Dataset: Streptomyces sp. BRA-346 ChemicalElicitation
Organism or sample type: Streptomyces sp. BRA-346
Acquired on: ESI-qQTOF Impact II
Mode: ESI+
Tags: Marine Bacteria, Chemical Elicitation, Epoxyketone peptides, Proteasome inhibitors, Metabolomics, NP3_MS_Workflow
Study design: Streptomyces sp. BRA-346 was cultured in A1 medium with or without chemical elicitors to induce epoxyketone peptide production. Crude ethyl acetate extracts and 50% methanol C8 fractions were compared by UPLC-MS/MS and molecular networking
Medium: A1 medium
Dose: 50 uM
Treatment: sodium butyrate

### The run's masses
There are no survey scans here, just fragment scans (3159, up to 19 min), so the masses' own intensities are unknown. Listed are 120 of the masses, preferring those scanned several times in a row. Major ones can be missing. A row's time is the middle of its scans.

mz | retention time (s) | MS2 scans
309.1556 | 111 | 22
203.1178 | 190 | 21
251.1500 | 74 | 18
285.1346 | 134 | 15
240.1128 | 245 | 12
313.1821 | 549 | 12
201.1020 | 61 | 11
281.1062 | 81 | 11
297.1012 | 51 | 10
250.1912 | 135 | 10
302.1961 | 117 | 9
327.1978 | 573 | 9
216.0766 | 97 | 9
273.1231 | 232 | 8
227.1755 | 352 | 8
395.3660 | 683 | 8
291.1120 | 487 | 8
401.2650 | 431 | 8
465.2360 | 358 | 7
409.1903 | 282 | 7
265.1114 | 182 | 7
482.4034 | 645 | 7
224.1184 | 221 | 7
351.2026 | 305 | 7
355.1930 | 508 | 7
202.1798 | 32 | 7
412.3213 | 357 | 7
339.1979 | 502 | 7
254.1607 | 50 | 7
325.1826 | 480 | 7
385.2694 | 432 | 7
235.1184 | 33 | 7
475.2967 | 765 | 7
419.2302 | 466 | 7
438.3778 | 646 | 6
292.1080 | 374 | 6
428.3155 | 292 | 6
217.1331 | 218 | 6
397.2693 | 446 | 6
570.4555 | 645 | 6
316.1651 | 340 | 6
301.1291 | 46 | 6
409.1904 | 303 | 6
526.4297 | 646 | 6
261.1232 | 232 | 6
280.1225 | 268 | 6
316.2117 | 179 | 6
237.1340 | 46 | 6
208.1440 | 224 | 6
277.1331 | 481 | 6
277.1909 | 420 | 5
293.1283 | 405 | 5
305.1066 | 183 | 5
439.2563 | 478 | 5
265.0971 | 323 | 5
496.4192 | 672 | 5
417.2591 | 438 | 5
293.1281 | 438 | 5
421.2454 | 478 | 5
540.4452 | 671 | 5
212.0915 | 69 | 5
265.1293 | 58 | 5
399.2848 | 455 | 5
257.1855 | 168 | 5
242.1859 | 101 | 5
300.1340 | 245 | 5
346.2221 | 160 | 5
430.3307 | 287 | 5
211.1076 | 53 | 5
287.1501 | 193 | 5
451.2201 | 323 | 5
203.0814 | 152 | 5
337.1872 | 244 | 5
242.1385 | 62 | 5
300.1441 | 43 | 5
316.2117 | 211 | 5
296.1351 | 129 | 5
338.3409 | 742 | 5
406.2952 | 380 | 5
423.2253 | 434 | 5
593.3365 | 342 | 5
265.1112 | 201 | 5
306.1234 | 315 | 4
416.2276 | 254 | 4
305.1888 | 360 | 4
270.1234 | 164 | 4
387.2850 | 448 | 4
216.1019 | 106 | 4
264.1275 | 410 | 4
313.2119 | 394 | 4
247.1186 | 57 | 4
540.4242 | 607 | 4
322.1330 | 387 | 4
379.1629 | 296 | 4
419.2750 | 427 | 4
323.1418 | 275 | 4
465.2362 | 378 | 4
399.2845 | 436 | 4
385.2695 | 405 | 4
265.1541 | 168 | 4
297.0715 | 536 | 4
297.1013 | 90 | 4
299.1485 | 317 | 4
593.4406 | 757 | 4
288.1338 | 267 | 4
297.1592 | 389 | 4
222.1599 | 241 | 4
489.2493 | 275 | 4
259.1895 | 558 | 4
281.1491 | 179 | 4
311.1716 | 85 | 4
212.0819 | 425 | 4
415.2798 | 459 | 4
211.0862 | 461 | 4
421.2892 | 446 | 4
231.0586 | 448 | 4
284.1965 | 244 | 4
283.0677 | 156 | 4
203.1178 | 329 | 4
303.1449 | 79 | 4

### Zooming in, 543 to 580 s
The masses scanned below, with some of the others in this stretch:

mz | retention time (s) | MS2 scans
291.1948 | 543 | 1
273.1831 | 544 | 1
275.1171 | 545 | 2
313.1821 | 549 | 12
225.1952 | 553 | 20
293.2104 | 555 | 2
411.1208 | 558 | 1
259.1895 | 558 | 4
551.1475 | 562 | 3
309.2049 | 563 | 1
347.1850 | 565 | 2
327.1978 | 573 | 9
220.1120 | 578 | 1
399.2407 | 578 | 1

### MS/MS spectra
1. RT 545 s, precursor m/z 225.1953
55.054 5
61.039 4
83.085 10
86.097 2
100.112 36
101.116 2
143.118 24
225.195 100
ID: The ion is C13H25N2O+. Class: Organic carbonic acids and derivatives.
Annotated peaks:
  m/z 225.195 C13H25N2O+ (precursor)
  m/z 143.118 C7H15N2O+ (loss of C6H10)
  m/z 100.112 C6H14N+
  m/z 86.097 C5H12N+
  m/z 83.085 C6H11+
  m/z 55.054 C4H7+

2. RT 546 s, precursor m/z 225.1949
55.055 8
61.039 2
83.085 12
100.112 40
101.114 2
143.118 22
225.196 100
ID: [M+H]+ of C13H24N2O: Dicyclohexylurea, O=C(NC1CCCCC1)NC1CCCCC1.
Candidates for C13H24N2O [M+H]+, with the chance of each:
  Dicyclohexylurea, O=C(NC1CCCCC1)NC1CCCCC1 0.99
  other 0.01
Annotated peaks:
  m/z 225.196 C13H25N2O+ (precursor)
  m/z 143.118 C7H15N2O+ (loss of C6H10)
  m/z 100.112 C6H14N+
  m/z 83.085 C6H11+
  m/z 55.055 C4H7+

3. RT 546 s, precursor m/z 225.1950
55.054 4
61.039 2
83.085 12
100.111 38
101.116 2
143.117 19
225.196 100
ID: [M+H]+ of C13H24N2O: Dicyclohexylurea, O=C(NC1CCCCC1)NC1CCCCC1. Class: Organic carbonic acids and derivatives.
Candidates for C13H24N2O [M+H]+, with the chance of each:
  Dicyclohexylurea, O=C(NC1CCCCC1)NC1CCCCC1 0.99
  other 0.01
Annotated peaks:
  m/z 225.196 C13H25N2O+ (precursor)
  m/z 100.111 C6H14N+
  m/z 83.085 C6H11+
  m/z 55.054 C4H7+

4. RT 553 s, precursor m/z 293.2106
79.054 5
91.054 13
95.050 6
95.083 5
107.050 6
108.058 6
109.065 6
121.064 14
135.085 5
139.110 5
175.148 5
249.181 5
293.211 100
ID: Ion formula probably C18H29O3+.
Annotated peaks:
  m/z 293.211 C18H29O3+ (precursor)
  m/z 175.148 C13H19+
  m/z 121.064 C8H9O+
  m/z 109.065 C7H9O+
  m/z 107.050 C7H7O+
  m/z 95.050 C6H7O+
  m/z 91.054 C7H7+
  m/z 79.054 C6H7+

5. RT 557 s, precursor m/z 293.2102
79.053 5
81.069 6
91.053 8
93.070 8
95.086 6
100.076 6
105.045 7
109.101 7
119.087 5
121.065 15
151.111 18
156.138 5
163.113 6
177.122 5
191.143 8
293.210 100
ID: Ion formula probably C18H29O3+.
Annotated peaks:
  m/z 293.210 C18H29O3+ (precursor)
  m/z 191.143 C13H19O+
  m/z 151.111 C10H15O+
  m/z 121.065 C8H9O+
  m/z 109.101 C8H13+
  m/z 95.086 C7H11+
  m/z 93.070 C7H9+
  m/z 81.069 C6H9+

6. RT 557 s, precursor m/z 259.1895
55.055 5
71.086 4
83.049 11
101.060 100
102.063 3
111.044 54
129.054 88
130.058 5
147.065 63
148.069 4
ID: Likely Mono(2-ethylhexyl) adipate, CCCCC(CC)COC(=O)CCCCC(=O)O or a close isomer (C14H26O4, [M+H]+). Class: Fatty Acyls.
Candidates for C14H26O4 [M+H]+, with the chance of each:
  Mono(2-ethylhexyl) adipate, CCCCC(CC)COC(=O)CCCCC(=O)O 0.40
  Diisobutyl adipate, CC(C)COC(=O)CCCCC(=O)OCC(C)C 0.04
  other 0.56
Annotated peaks:
  m/z 147.065 C6H11O4+
  m/z 129.054 C6H9O3+
  m/z 111.044 C6H7O2+
  m/z 101.060 C5H9O2+
  m/z 83.049 C5H7O+
  m/z 55.055 C4H7+

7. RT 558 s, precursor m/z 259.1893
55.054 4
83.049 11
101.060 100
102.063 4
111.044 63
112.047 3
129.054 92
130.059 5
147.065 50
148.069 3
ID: Likely Mono(2-ethylhexyl) adipate, CCCCC(CC)COC(=O)CCCCC(=O)O or a close isomer (C14H26O4, [M+H]+).
Candidates for C14H26O4 [M+H]+, with the chance of each:
  Mono(2-ethylhexyl) adipate, CCCCC(CC)COC(=O)CCCCC(=O)O 0.40
  Diisobutyl adipate, CC(C)COC(=O)CCCCC(=O)OCC(C)C 0.04
  other 0.56
Annotated peaks:
  m/z 147.065 C6H11O4+
  m/z 129.054 C6H9O3+
  m/z 111.044 C6H7O2+
  m/z 101.060 C5H9O2+
  m/z 83.049 C5H7O+

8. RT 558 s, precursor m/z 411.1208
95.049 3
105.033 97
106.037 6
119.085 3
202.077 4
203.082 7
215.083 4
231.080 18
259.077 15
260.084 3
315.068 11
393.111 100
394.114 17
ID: Mass differences fit H2O to 393.111. Candidate ion formulas, none certain: C21H20ClN4O3+, score 0.12. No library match.

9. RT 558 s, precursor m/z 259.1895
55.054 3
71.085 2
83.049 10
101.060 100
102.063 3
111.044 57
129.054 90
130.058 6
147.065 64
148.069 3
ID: Likely Mono(2-ethylhexyl) adipate, CCCCC(CC)COC(=O)CCCCC(=O)O or a close isomer (C14H26O4, [M+H]+). Class: Fatty Acyls.
Candidates for C14H26O4 [M+H]+, with the chance of each:
  Mono(2-ethylhexyl) adipate, CCCCC(CC)COC(=O)CCCCC(=O)O 0.40
  Diisobutyl adipate, CC(C)COC(=O)CCCCC(=O)OCC(C)C 0.04
  other 0.56
Annotated peaks:
  m/z 147.065 C6H11O4+
  m/z 129.054 C6H9O3+
  m/z 111.044 C6H7O2+
  m/z 101.060 C5H9O2+
  m/z 83.049 C5H7O+

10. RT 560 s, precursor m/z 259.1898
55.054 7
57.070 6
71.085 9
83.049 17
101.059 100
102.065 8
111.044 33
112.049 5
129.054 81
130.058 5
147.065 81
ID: Likely Mono(2-ethylhexyl) adipate, CCCCC(CC)COC(=O)CCCCC(=O)O or a close isomer (C14H26O4, [M+H]+). Class: Fatty Acyls.
Candidates for C14H26O4 [M+H]+, with the chance of each:
  Mono(2-ethylhexyl) adipate, CCCCC(CC)COC(=O)CCCCC(=O)O 0.40
  Diisobutyl adipate, CC(C)COC(=O)CCCCC(=O)OCC(C)C 0.04
  other 0.56
Annotated peaks:
  m/z 147.065 C6H11O4+
  m/z 129.054 C6H9O3+
  m/z 111.044 C6H7O2+
  m/z 101.059 C5H9O2+
  m/z 83.049 C5H7O+
  m/z 71.085 C5H11+
  m/z 57.070 C4H9+
  m/z 55.054 C4H7+

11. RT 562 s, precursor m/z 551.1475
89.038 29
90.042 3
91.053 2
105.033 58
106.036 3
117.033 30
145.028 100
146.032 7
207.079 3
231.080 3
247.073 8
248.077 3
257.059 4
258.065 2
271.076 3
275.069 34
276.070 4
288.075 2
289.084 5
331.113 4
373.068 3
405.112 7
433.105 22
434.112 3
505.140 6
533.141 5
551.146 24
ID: Ion C36H23O6+, likely [M+H]+ of C36H22O6; structure open.
Annotated peaks:
  m/z 551.146 C36H23O6+ (precursor)
  m/z 533.141 C36H21O5+ (loss of H2O)
  m/z 433.105 C28H17O5+
  m/z 405.112 C27H17O4+
  m/z 331.113 C25H15O+
  m/z 289.084 C19H13O3+
  m/z 275.069 C18H11O3+
  m/z 145.028 C9H5O2+
  m/z 117.033 C8H5O+
  m/z 105.033 C7H5O+
  m/z 89.038 C7H5+

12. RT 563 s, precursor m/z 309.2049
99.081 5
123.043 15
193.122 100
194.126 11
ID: Ion C18H29O4+, likely [M+H]+ of C18H28O4; structure open.
Annotated peaks:
  m/z 193.122 C12H17O2+
  m/z 123.043 C7H7O2+
  m/z 99.081 C6H11O+

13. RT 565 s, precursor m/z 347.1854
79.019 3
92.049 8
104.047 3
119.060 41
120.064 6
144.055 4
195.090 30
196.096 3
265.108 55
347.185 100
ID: Ion C21H23N4O+, likely [M+H]+ of C21H22N4O; structure open.
Annotated peaks:
  m/z 347.185 C21H23N4O+ (precursor)
  m/z 265.108 C15H13N4O+ (loss of C6H10)
  m/z 144.055 C8H6N3+
  m/z 119.060 C7H7N2+
  m/z 92.049 C6H6N+

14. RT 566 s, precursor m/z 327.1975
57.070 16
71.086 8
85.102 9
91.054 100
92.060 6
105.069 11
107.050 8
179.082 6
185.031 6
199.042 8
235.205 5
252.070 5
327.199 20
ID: Ion C18H31O3S+, likely [M+H]+ of C18H30O3S; structure open.
Candidates for C18H30O3S [M+H]+, with the chance of each:
  2-dodecylbenzenesulfonic acid, CCCCCCCCCCCCc1ccccc1S(=O)(=O)O 0.36
  Dodecylbenzenesulfonic acid, CCCCCCCCCCCCc1ccc(S(=O)(=O)O)cc1 0.04
  other 0.60
Annotated peaks:
  m/z 327.199 C18H31O3S+ (precursor)
  m/z 235.205 C16H27O+ (loss of C2H4O2S)
  m/z 199.042 C9H11O3S+
  m/z 107.050 C7H7O+
  m/z 105.069 C8H9+
  m/z 91.054 C7H7+
  m/z 85.102 C6H13+
  m/z 71.086 C5H11+
  m/z 57.070 C4H9+

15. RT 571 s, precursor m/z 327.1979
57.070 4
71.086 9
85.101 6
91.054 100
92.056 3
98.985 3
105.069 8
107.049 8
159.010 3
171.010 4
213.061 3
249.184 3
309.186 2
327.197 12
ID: [M+H]+ of C18H30O3S: Dodecylbenzenesulfonic acid, CCCCCCCCCCCCc1ccc(S(=O)(=O)O)cc1, or an isomer much like it. Class: Benzene and substituted derivatives.
Annotated peaks:
  m/z 327.197 C18H31O3S+ (precursor)
  m/z 107.049 C7H7O+
  m/z 105.069 C8H9+
  m/z 91.054 C7H7+
  m/z 85.101 C6H13+
  m/z 71.086 C5H11+

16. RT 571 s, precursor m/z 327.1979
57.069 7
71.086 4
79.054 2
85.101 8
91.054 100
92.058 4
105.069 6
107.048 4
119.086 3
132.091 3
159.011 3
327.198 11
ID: Likely Dodecylbenzenesulfonic acid, CCCCCCCCCCCCc1ccc(S(=O)(=O)O)cc1 or a close isomer (C18H30O3S, [M+H]+). This scan alone may not settle the call.
Annotated peaks:
  m/z 327.198 C18H31O3S+ (precursor)
  m/z 105.069 C8H9+
  m/z 91.054 C7H7+
  m/z 85.101 C6H13+
  m/z 57.069 C4H9+

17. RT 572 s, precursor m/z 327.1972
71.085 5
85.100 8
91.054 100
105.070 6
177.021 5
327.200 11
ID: Small ions: 105.070 C8H9+, 91.054 C7H7+, 85.100 C6H13+, 71.085 C5H11+. Commonly read as 91.054 (benzyl or tropylium), though other structures fit. Formula: undetermined. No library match.

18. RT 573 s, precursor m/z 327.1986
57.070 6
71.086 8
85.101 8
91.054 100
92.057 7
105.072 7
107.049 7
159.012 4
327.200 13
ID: Ion C18H31O3S+, likely [M+H]+ of C18H30O3S; structure open. Class: Benzene and substituted derivatives.
Candidates for C18H30O3S [M+H]+, with the chance of each:
  2-dodecylbenzenesulfonic acid, CCCCCCCCCCCCc1ccccc1S(=O)(=O)O 0.44
  Dodecylbenzenesulfonic acid, CCCCCCCCCCCCc1ccc(S(=O)(=O)O)cc1 0.05
  1-phenyldodecane-5-sulfonic acid, CCCCCCCC(CCCCc1ccccc1)S(=O)(=O)O 0.03
  other 0.48
Annotated peaks:
  m/z 327.200 C18H31O3S+ (precursor)
  m/z 107.049 C7H7O+
  m/z 91.054 C7H7+
  m/z 85.101 C6H13+
  m/z 71.086 C5H11+
  m/z 57.070 C4H9+

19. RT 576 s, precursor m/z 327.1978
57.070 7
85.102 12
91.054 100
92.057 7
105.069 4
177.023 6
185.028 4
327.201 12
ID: Ion C18H31O3S+, likely [M+H]+ of C18H30O3S; structure open.
Candidates for C18H30O3S [M+H]+, with the chance of each:
  2-dodecylbenzenesulfonic acid, CCCCCCCCCCCCc1ccccc1S(=O)(=O)O 0.44
  other 0.56
Annotated peaks:
  m/z 327.201 C18H31O3S+ (precursor)
  m/z 91.054 C7H7+
  m/z 85.102 C6H13+
  m/z 57.070 C4H9+

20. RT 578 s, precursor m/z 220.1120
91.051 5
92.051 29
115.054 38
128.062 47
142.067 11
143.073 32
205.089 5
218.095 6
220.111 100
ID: [M+H]+ of C16H13N, probably N-phenyl-2H-naphthalen-1-imine, C1=Cc2ccccc2C(=Nc2ccccc2)C1.
Candidates for C16H13N [M+H]+, with the chance of each:
  N-phenyl-2H-naphthalen-1-imine, C1=Cc2ccccc2C(=Nc2ccccc2)C1 0.72
  N-phenyl-1H-naphthalen-2-imine, C1=Cc2ccccc2CC1=Nc1ccccc1 0.06
  other 0.22
Annotated peaks:
  m/z 220.111 C16H14N+ (precursor)
  m/z 205.089 C15H11N+•
  m/z 143.073 C10H9N+•
  m/z 128.062 C10H8+•
  m/z 115.054 C9H7+

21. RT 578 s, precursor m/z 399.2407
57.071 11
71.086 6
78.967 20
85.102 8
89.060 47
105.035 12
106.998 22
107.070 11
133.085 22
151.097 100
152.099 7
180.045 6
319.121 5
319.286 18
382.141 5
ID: [M+H]+ of C18H38O7S; a weak lead is 2-[2-(2-dodecoxyethoxy)ethoxy]ethyl hydrogen sulfate, CCCCCCCCCCCCOCCOCCOCCOS(=O)(=O)O or something close to it. Class: Organic sulfuric acids and derivatives.
Annotated peaks:
  m/z 319.286 C18H39O4+ (loss of SO3)
  m/z 151.097 C6H15O4+
  m/z 133.085 C6H13O3+
  m/z 107.070 C4H11O3+
  m/z 106.998 C2H3O5+
  m/z 89.060 C4H9O2+
  m/z 85.102 C6H13+
  m/z 71.086 C5H11+

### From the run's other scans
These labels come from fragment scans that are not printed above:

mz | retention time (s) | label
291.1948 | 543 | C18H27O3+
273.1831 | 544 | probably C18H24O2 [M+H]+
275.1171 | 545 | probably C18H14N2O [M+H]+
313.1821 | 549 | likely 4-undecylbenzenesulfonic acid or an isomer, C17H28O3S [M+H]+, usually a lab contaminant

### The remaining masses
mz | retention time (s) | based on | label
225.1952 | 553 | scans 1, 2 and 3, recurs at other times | Dicyclohexylurea, C13H24N2O [M+H]+, usually a lab contaminant (perhaps background, or a peak's tail)
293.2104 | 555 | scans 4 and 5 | tentatively C18H29O3+
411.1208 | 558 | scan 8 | unlabelled
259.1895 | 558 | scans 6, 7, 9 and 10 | likely Mono(2-ethylhexyl) adipate or an isomer, C14H26O4 [M+H]+, usually a lab contaminant
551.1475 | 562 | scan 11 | probably C36H22O6 [M+H]+
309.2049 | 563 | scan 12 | probably C18H28O4 [M+H]+
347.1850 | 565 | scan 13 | probably C21H22N4O [M+H]+
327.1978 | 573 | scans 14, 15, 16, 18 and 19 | Dodecylbenzenesulfonic acid or an isomer, C18H30O3S [M+H]+, usually a lab contaminant
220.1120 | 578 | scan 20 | likely N-phenyl-2H-naphthalen-1-imine, C16H13N [M+H]+
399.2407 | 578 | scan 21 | tentatively 2-[2-(2-dodecoxyethoxy)ethoxy]ethyl hydrogen sulfate or an isomer, C18H38O7S [M+H]+, usually a lab contaminant